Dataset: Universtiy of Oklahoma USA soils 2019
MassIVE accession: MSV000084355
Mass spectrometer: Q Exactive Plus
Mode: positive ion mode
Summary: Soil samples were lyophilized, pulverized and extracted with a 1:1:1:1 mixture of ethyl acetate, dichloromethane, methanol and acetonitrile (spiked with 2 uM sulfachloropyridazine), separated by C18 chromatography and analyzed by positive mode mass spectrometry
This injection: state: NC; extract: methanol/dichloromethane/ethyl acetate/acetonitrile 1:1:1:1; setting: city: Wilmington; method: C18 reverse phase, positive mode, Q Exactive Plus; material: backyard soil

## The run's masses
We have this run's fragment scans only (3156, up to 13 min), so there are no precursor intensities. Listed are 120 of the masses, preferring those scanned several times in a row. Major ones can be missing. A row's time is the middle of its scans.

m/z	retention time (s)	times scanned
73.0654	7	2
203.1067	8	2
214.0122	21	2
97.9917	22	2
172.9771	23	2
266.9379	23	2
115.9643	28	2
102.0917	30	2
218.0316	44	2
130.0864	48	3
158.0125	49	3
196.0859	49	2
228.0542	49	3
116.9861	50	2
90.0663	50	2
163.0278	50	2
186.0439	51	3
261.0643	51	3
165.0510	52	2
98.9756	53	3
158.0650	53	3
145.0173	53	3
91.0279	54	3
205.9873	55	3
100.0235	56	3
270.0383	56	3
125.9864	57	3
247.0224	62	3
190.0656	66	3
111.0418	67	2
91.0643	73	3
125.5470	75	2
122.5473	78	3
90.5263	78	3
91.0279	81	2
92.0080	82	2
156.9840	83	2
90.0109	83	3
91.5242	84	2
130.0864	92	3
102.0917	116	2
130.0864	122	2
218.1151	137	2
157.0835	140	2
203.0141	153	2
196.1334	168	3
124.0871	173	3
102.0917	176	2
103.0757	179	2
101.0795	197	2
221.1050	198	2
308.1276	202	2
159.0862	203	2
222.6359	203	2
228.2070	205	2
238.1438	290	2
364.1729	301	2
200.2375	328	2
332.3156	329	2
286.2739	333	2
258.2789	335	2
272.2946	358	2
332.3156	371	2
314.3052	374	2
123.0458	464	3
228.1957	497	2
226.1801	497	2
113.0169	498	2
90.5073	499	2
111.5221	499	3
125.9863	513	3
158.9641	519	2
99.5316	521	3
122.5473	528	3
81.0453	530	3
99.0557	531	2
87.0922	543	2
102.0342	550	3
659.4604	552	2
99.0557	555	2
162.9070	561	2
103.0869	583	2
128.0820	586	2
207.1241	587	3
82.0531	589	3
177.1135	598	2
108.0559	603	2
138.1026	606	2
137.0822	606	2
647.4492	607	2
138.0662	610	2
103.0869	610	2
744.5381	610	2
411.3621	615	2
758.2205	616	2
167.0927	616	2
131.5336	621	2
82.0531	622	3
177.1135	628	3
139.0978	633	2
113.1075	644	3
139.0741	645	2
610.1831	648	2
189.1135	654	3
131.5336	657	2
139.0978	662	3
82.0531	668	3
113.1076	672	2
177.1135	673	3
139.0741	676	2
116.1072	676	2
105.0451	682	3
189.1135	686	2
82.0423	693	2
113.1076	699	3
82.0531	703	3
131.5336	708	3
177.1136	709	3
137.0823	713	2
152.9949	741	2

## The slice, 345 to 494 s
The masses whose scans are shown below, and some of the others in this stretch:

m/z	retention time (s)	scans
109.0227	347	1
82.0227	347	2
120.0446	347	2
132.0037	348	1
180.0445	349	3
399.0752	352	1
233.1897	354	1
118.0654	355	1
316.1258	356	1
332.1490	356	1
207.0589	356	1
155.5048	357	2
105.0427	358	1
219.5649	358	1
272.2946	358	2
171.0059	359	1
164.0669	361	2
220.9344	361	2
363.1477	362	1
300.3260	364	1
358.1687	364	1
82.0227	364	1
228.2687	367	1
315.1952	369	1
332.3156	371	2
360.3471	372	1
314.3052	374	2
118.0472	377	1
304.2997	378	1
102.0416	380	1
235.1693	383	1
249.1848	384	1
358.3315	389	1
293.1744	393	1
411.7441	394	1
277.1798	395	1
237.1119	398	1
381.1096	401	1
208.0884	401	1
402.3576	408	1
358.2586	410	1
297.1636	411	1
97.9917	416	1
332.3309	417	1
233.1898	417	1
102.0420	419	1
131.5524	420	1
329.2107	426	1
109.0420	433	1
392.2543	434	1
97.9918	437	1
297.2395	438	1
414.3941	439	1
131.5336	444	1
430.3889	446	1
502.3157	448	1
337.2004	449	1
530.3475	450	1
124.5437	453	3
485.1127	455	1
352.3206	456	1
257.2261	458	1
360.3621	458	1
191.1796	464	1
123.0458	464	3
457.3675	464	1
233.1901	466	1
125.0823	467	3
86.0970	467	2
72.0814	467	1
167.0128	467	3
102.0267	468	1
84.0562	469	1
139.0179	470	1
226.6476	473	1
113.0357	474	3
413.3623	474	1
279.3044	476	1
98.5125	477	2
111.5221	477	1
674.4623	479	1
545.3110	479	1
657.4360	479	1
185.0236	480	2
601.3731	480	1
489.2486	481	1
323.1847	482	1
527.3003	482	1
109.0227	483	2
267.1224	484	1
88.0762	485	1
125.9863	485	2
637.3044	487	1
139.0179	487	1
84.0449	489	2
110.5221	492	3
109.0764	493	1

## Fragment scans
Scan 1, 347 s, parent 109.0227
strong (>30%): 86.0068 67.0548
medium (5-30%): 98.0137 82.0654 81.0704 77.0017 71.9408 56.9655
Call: No confident match or formula.

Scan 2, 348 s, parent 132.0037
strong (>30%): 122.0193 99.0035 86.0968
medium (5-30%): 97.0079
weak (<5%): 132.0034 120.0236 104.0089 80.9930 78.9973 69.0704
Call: Likely magnesium adduct ion: MgC4H5O2Na+. Confidence 0.94.

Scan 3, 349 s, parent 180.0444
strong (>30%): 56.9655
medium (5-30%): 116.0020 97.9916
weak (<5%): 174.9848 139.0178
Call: Likely calcium adduct ion: CaC6H10N3O+. Confidence 0.59.

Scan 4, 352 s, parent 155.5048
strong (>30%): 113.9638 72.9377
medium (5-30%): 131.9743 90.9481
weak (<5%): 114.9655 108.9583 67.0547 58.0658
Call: Reads as inorganic or metal-containing ion. Confidence 0.80.

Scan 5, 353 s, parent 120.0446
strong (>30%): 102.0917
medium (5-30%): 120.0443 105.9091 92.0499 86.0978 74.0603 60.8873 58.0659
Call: Ion formula probably C7H6NO+. This spectrum alone may not be enough to confirm it.

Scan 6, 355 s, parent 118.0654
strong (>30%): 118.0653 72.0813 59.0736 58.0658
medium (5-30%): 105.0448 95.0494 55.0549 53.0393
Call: Composition C8H8N+; not identified further.

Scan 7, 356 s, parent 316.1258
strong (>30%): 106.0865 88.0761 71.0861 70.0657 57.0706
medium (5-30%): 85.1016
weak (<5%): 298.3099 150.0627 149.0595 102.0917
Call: Small ions: 106.0865 C4H12NO2+, 88.0761 C4H10NO+, 85.1016 C6H13+, 71.0861 C5H11+, 70.0657 C4H8N+, 57.0706 C4H9+.

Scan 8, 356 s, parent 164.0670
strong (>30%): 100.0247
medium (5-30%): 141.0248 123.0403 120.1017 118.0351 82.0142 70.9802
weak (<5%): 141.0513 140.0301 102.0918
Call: Likely magnesium adduct ion: MgC6H10N3O+. Confidence 0.56.

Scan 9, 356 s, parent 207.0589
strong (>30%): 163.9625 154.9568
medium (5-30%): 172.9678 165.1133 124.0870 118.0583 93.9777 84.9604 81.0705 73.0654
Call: Small ions: 81.0705 C6H9+.

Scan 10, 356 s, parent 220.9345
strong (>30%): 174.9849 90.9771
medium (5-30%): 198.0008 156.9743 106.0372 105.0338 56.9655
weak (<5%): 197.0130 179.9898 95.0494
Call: Reads as inorganic or metal-containing ion. Confidence 0.80.

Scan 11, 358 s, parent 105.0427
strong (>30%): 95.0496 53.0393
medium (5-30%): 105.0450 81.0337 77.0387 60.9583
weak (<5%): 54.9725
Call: Small ions: 53.0393 C4H5+.

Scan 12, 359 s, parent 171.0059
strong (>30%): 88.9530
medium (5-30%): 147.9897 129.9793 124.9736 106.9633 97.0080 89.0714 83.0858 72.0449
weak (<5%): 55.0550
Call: Ion formula probably C8H4NaO3+. This ion alone may not settle the call. Much of the strong signal is not assigned to this ion.

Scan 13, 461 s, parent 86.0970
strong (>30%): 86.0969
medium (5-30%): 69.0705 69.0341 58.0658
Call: Ion C5H12N+, likely [M+H]+ of C5H11N; structure open. Confidence 0.90.
Structure candidates for C5H11N [M+H]+, most likely first: Piperidine, C1CCNCC1 0.41; 3-methylbutan-1-imine, CC(C)CC=N 0.10; 2-methylbutan-1-imine, CCC(C)C=N 0.04; none of these 0.45
Peak formulas, by exact mass: 58.0658 C3H8N+ (C2H4 lost); 69.0705 C5H9+ (NH3 lost); 86.0969 C5H12N+ (precursor)

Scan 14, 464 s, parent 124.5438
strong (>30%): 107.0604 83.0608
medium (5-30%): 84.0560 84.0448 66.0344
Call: Unknown.

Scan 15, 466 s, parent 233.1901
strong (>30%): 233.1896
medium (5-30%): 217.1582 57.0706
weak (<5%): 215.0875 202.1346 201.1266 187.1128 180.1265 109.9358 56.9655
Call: Ion C16H25O+, likely [M+H]+ of C16H24O; structure open. Confidence 0.88.
Structure candidates for C16H24O [M+H]+, most likely first: 1-(3,5-ditert-butylphenyl)ethanone, CC(=O)c1cc(C(C)(C)C)cc(C(C)(C)C)c1 0.08; 2,6-ditert-butyl-4-ethenylphenol, C=Cc1cc(C(C)(C)C)c(O)c(C(C)(C)C)c1 0.08; none of these 0.84
Peak formulas, by exact mass: 57.0706 C4H9+; 217.1582 C15H21O+ (CH4 lost); 233.1896 C16H25O+ (precursor)

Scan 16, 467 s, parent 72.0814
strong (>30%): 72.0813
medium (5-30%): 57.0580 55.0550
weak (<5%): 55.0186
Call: Ion C4H10N+, likely [M+H]+ of C4H9N; structure open. Confidence 0.86.
Peak formulas, by exact mass: 55.0550 C4H7+ (NH3 lost); 72.0813 C4H10N+ (precursor)

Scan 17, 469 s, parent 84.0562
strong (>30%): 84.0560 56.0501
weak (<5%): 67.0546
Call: Ion formula probably C3H6N3+. This scan alone may not settle the call.

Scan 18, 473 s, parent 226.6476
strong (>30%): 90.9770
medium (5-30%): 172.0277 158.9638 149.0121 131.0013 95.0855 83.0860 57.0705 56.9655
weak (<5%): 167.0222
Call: Not annotated.

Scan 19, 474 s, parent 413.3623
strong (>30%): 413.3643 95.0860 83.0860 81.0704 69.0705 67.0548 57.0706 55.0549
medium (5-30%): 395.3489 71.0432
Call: Composition C25H49O4+; not identified further. Confidence 1.00.
Peak formulas, by exact mass: 55.0549 C4H7+; 57.0706 C4H9+; 67.0548 C5H7+; 69.0705 C5H9+; 81.0704 C6H9+; 83.0860 C6H11+; 95.0860 C7H11+; 413.3643 C25H49O4+ (precursor)

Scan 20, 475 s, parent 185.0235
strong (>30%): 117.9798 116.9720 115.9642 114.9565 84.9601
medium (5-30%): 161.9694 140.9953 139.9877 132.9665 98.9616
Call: Reads as inorganic or metal-containing ion. Confidence 0.80.

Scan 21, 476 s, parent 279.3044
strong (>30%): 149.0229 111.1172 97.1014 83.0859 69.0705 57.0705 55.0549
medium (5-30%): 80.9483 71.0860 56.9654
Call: Composition C20H39+; not identified further. Confidence 1.00.
Structure candidates for C20H40O [M+H-H2O]+, most likely first: phytol, CC(=CCO)CCCC(C)CCCC(C)CCCC(C)C 0.38; Isophytol, C=CC(C)(O)CCCC(C)CCCC(C)CCCC(C)C 0.06; 1-methylcyclononadecan-1-ol, CC1(O)CCCCCCCCCCCCCCCCCC1 0.04; 2-methylnonadec-10-en-2-ol, CCCCCCCCC=CCCCCCCCC(C)(C)O 0.04; none of these 0.48
Peak formulas, by exact mass: 55.0549 C4H7+; 57.0705 C4H9+; 69.0705 C5H9+; 71.0860 C5H11+; 83.0859 C6H11+; 97.1014 C7H13+; 111.1172 C8H15+

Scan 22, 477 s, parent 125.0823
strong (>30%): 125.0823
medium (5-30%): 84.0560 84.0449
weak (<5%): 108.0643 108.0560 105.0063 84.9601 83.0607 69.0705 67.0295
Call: Small ions: 84.0449 C4H6NO+, 83.0607 C4H7N2+, 69.0705 C5H9+, 67.0295 C3H3N2+.

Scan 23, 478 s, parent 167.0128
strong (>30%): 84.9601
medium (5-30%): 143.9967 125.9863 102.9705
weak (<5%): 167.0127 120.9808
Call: Likely calcium adduct ion: CaC5H7N2O2+. Confidence 0.89.

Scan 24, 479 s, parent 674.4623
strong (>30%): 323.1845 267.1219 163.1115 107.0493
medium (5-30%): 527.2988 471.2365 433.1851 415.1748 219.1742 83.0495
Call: Likely CC(C)(C)c1cc(CCC(=O)OCC(CO)(CO)COC(=O)CCc2cc(C(C)(C)C)c(O)c(C(C)(C)C)c2)cc(C(C)(C)C)c1O (C39H60O8, [M+NH4]+). Confidence 0.76.
Structure candidates for C39H60O8 [M+NH4]+, most likely first: CC(C)(C)c1cc(CCC(=O)OCC(CO)(CO)COC(=O)CCc2cc(C(C)(C)C)c(O)c(C(C)(C)C)c2)cc(C(C)(C)C)c1O 0.76; none of these 0.24
Peak formulas, by exact mass: 83.0495 C5H7O+; 107.0493 C7H7O+ hydroxybenzyl; 163.1115 C11H15O+; 219.1742 C15H23O+ from *Cc1cc(C(C)(C)C)c(O)c(C(C)(C)C)c1; 267.1219 C14H19O5+; 323.1845 C18H27O5+; 433.1851 C23H29O8+

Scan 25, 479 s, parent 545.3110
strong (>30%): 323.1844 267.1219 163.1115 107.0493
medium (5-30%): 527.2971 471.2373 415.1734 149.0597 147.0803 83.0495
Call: Likely CC(C)(C)c1cc(CCC(=O)OCC(CO)(CO)COC(=O)CCc2ccc(O)c(C(C)(C)C)c2)ccc1O (C31H44O8, [M+H]+). Confidence 0.72. Class: Benzene and substituted derivatives.
Structure candidates for C31H44O8 [M+H]+, most likely first: CC(C)(C)c1cc(CCC(=O)OCC(CO)(CO)COC(=O)CCc2ccc(O)c(C(C)(C)C)c2)ccc1O 0.72; none of these 0.28
Peak formulas, by exact mass: 83.0495 C5H7O+; 107.0493 C7H7O+ hydroxybenzyl; 147.0803 C10H11O+; 149.0597 C9H9O2+; 163.1115 C11H15O+ from *Cc1ccc(O)c(C(C)(C)C)c1; 267.1219 C14H19O5+; 323.1844 C18H27O5+ from *CC(CO)(CO)COC(=O)CCc1ccc(O)c(C(C)(C)C)c1; 415.1734 C23H27O7+; 471.2373 C27H35O7+ (C4H10O lost)

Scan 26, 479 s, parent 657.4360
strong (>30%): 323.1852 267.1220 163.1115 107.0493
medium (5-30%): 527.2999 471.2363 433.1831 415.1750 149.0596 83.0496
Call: Elutes with scan 24, and together they fit one molecule, C39H60O8, as [M+NH4]+ there and [M+H]+ here. Likely CC(C)(C)c1cc(CCC(=O)OCC(CO)(CO)COC(=O)CCc2cc(C(C)(C)C)c(O)c(C(C)(C)C)c2)cc(C(C)(C)C)c1O (C39H60O8, [M+H]+). Confidence 0.72.
Structure candidates for C39H60O8 [M+H]+, most likely first: CC(C)(C)c1cc(CCC(=O)OCC(CO)(CO)COC(=O)CCc2cc(C(C)(C)C)c(O)c(C(C)(C)C)c2)cc(C(C)(C)C)c1O 0.72; none of these 0.28
Peak formulas, by exact mass: 83.0496 C5H7O+; 107.0493 C7H7O+ hydroxybenzyl; 149.0596 C9H9O2+; 163.1115 C11H15O+; 267.1220 C14H19O5+; 323.1852 C18H27O5+; 415.1750 C23H27O7+; 471.2363 C27H35O7+; 527.2999 C31H43O7+

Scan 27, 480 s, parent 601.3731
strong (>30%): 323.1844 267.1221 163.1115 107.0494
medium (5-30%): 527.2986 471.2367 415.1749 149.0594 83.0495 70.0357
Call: Ion formula probably C35H53O8+. Confidence 0.63.
Structure candidates for C35H52O8 [M+H]+, most likely first: CC(C)(C)c1cc(CCC(=O)OCC(CO)(CO)COC(=O)CCc2cc(C(C)(C)C)c(O)c(C(C)(C)C)c2)ccc1O (in silico) 0.16; none of these 0.84
Peak formulas, by exact mass: 83.0495 C5H7O+; 107.0494 C7H7O+; 149.0594 C9H9O2+; 163.1115 C11H15O+; 267.1221 C14H19O5+; 323.1844 C18H27O5+; 415.1749 C23H27O7+; 471.2367 C27H35O7+; 527.2986 C31H43O7+ (C4H10O lost)

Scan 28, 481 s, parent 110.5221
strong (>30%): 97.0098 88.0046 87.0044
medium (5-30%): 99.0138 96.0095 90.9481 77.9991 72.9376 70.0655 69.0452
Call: Not annotated.

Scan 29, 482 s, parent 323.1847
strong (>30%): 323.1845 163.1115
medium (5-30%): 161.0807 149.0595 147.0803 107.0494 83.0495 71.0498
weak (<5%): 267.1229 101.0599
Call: Ion formula probably C18H27O5+. Confidence 0.60.
Structure candidates for C18H26O5 [M+H]+, most likely first: CC(C)(C)c1cc(CCC(=O)OCC2(CO)COC2)ccc1O (in silico) 0.14; none of these 0.86
Peak formulas, by exact mass: 71.0498 C4H7O+; 83.0495 C5H7O+; 107.0494 C7H7O+; 147.0803 C10H11O+; 149.0595 C9H9O2+; 161.0807 C7H13O4+; 163.1115 C11H15O+; 267.1229 C14H19O5+ (C4H8 lost); 323.1845 C18H27O5+ (precursor)

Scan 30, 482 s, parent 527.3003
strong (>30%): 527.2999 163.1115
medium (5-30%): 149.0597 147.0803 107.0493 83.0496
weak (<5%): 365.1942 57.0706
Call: Elutes with scan 25, and together they fit one molecule, C31H44O8, as [M+H]+ there and [M+H-H2O]+ here. The ion is then C31H43O7+.
Peak formulas, by exact mass: 83.0496 C5H7O+; 107.0493 C7H7O+; 147.0803 C10H11O+; 149.0597 C9H9O2+; 163.1115 C11H15O+; 527.2999 C31H43O7+ (precursor)

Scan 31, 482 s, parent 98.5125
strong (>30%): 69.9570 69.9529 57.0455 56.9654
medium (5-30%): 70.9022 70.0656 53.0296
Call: No annotation.

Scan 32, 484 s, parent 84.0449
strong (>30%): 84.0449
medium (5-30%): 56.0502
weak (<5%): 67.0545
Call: Ion C4H6NO+, likely [M+H]+ of C4H5NO; structure open. Confidence 0.80.
Peak formulas, by exact mass: 56.0502 C3H6N+ (CO lost); 84.0449 C4H6NO+ (precursor)

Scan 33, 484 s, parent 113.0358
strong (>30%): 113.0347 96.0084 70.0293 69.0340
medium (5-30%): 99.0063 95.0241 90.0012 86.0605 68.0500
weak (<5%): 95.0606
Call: Mass differences fit NH3 to 96.0084, HNCO to 70.0293. Small ions: 96.0084 C4H2NO2+, 95.0241 C4H3N2O+, 70.0293 C3H4NO+, 69.0340 C4H5O+.

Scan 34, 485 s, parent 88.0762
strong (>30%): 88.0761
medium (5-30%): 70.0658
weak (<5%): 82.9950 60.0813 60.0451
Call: Ion C4H10NO+, likely [M+H]+ of C4H9NO; structure open. Confidence 0.78.
Structure candidates for C4H9NO [M+H]+, most likely first: 2-(1-Aziridinyl)ethanol, OCCN1CC1 0.34; 2-(methylamino)prop-2-en-1-ol, C=C(CO)NC 0.07; 4-iminobutan-2-ol, CC(O)CC=N 0.05; none of these 0.54
Peak formulas, by exact mass: 60.0451 C2H6NO+ (C2H4 lost); 60.0813 C3H10N+ (CO lost); 70.0658 C4H8N+ (H2O lost); 88.0761 C4H10NO+ (precursor)

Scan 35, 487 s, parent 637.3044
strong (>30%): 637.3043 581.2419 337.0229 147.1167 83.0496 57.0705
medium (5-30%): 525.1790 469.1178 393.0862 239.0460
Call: Ion formula probably C33H51O8P2+. Confidence 0.66.
Structure candidates for C33H50O8P2 [M+H]+, most likely first: CC(C)(C)c1ccc(OP2(=O)OCC3(CO2)COP(=O)(Oc2ccc(C(C)(C)C)cc2C(C)(C)C)OC3)c(C(C)(C)C)c1 0.49; none of these 0.51
Peak formulas, by exact mass: 57.0705 C4H9+; 83.0496 C5H7O+; 147.1167 C11H15+; 393.0862 C15H23O8P2+; 469.1178 C21H27O8P2+; 525.1790 C25H35O8P2+; 581.2419 C29H43O8P2+ (C4H8 lost); 637.3043 C33H51O8P2+ (precursor)

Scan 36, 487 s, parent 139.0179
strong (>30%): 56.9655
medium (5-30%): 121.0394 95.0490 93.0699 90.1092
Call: Likely calcium adduct ion: CaC4H7N2O+. This scan alone may not settle the call. Confidence 0.90.

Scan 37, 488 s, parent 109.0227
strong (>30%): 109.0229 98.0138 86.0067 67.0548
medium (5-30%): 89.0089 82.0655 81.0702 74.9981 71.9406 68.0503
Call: Not annotated.

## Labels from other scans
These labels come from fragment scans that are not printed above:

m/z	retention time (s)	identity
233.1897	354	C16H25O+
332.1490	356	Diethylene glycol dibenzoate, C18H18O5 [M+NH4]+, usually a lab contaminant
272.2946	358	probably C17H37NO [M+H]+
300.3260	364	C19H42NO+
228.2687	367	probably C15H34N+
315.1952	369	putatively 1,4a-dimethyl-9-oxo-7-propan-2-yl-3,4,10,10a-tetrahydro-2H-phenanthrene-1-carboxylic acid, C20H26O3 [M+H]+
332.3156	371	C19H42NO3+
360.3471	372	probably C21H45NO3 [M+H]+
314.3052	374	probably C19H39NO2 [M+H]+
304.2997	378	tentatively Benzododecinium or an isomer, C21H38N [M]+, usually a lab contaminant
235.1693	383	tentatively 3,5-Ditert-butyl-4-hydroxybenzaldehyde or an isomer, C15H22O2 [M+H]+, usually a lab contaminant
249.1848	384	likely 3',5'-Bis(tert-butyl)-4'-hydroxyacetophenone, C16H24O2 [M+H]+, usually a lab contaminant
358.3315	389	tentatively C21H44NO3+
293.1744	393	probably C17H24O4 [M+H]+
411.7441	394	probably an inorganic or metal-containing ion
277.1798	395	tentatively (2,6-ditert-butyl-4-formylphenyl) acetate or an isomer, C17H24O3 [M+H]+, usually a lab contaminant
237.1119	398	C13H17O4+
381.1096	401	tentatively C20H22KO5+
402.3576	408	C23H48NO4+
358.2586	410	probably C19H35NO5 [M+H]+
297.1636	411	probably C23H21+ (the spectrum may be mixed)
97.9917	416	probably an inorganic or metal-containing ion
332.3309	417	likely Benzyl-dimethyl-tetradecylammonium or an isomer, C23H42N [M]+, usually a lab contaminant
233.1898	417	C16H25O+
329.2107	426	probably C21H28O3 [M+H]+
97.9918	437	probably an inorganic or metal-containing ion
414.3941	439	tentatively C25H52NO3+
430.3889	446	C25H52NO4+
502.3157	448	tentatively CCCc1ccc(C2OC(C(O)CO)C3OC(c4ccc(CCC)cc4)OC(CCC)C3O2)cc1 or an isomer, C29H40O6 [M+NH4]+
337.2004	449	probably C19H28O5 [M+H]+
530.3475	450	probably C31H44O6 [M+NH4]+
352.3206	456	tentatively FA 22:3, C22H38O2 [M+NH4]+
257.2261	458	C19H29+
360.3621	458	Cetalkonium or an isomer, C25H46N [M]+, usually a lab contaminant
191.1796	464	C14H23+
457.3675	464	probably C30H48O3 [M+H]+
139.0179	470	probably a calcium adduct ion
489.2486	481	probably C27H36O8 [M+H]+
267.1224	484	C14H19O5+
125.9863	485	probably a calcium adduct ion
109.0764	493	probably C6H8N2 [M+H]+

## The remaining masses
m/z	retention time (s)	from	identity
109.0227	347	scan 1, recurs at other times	not assigned (perhaps background, or a peak's tail)
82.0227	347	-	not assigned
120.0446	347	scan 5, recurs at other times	tentatively C7H6NO+ (perhaps background, or a peak's tail)
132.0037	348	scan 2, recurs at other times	probably a magnesium adduct ion (perhaps background, or a peak's tail)
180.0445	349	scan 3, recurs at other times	probably a calcium adduct ion (perhaps background, or a peak's tail)
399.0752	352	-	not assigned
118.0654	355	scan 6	probably C8H8N+
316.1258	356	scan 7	not assigned
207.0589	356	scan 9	not assigned
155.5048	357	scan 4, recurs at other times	probably an inorganic or metal-containing ion (perhaps background, or a peak's tail)
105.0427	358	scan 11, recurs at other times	not assigned (perhaps background, or a peak's tail)
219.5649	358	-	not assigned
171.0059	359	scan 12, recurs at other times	tentatively C8H4NaO3+ (the spectrum may be mixed) (perhaps background, or a peak's tail)
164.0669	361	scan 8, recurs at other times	probably a magnesium adduct ion (perhaps background, or a peak's tail)
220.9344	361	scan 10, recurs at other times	probably an inorganic or metal-containing ion (perhaps background, or a peak's tail)
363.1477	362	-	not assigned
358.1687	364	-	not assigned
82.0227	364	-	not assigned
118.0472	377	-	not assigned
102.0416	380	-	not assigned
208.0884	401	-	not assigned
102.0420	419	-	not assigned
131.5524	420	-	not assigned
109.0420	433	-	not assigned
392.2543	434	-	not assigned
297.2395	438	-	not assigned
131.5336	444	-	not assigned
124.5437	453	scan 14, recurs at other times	not assigned (perhaps background, or a peak's tail)
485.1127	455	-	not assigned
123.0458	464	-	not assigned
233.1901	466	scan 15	probably C16H24O [M+H]+
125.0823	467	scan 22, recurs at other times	not assigned (perhaps background, or a peak's tail)
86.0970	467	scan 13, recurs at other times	probably C5H11N [M+H]+ (perhaps background, or a peak's tail)
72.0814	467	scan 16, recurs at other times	probably C4H9N [M+H]+ (perhaps background, or a peak's tail)
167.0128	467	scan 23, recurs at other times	probably a calcium adduct ion (perhaps background, or a peak's tail)
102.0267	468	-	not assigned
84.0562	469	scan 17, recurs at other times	tentatively C3H6N3+ (perhaps background, or a peak's tail)
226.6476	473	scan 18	not assigned
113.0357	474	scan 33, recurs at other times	not assigned (perhaps background, or a peak's tail)
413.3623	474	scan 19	C25H49O4+
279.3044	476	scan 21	C20H39+
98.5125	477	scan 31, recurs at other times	not assigned (perhaps background, or a peak's tail)
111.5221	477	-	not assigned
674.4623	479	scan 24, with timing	probably [M+NH4]+ of the molecule that gives 657.4360 (C39H60O8), usually a lab contaminant
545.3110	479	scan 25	likely CC(C)(C)c1cc(CCC(=O)OCC(CO)(CO)COC(=O)CCc2ccc(O)c(C(C)(C)C)c2)ccc1O, C31H44O8 [M+H]+, usually a lab contaminant
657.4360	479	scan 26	likely CC(C)(C)c1cc(CCC(=O)OCC(CO)(CO)COC(=O)CCc2cc(C(C)(C)C)c(O)c(C(C)(C)C)c2)cc(C(C)(C)C)c1O, C39H60O8 [M+H]+, usually a lab contaminant
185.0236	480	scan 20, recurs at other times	probably an inorganic or metal-containing ion (perhaps background, or a peak's tail)
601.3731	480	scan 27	tentatively C35H53O8+
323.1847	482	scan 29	tentatively C18H27O5+
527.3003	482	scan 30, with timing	probably [M+H-H2O]+ of the molecule that gives 545.3110 (C31H44O8), usually a lab contaminant
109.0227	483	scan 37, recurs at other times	not assigned (perhaps background, or a peak's tail)
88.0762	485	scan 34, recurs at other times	probably C4H9NO [M+H]+ (perhaps background, or a peak's tail)
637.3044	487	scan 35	tentatively C33H51O8P2+
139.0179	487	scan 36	probably a calcium adduct ion
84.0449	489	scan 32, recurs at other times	probably C4H5NO [M+H]+ (perhaps background, or a peak's tail)
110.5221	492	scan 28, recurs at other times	not assigned (perhaps background, or a peak's tail)

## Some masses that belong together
- At 479 s, 2 masses probably come from one molecule, likely CC(C)(C)c1cc(CCC(=O)OCC(CO)(CO)COC(=O)CCc2ccc(O)c(C(C)(C)C)c2)ccc1O (C31H44O8), usually a lab contaminant: 545.3110 [M+H]+ and 527.3003 [M+H-H2O]+.
- At 479 s, 2 masses probably come from one molecule, likely CC(C)(C)c1cc(CCC(=O)OCC(CO)(CO)COC(=O)CCc2cc(C(C)(C)C)c(O)c(C(C)(C)C)c2)cc(C(C)(C)C)c1O (C39H60O8), usually a lab contaminant: 657.4360 [M+H]+ and 674.4623 [M+NH4]+.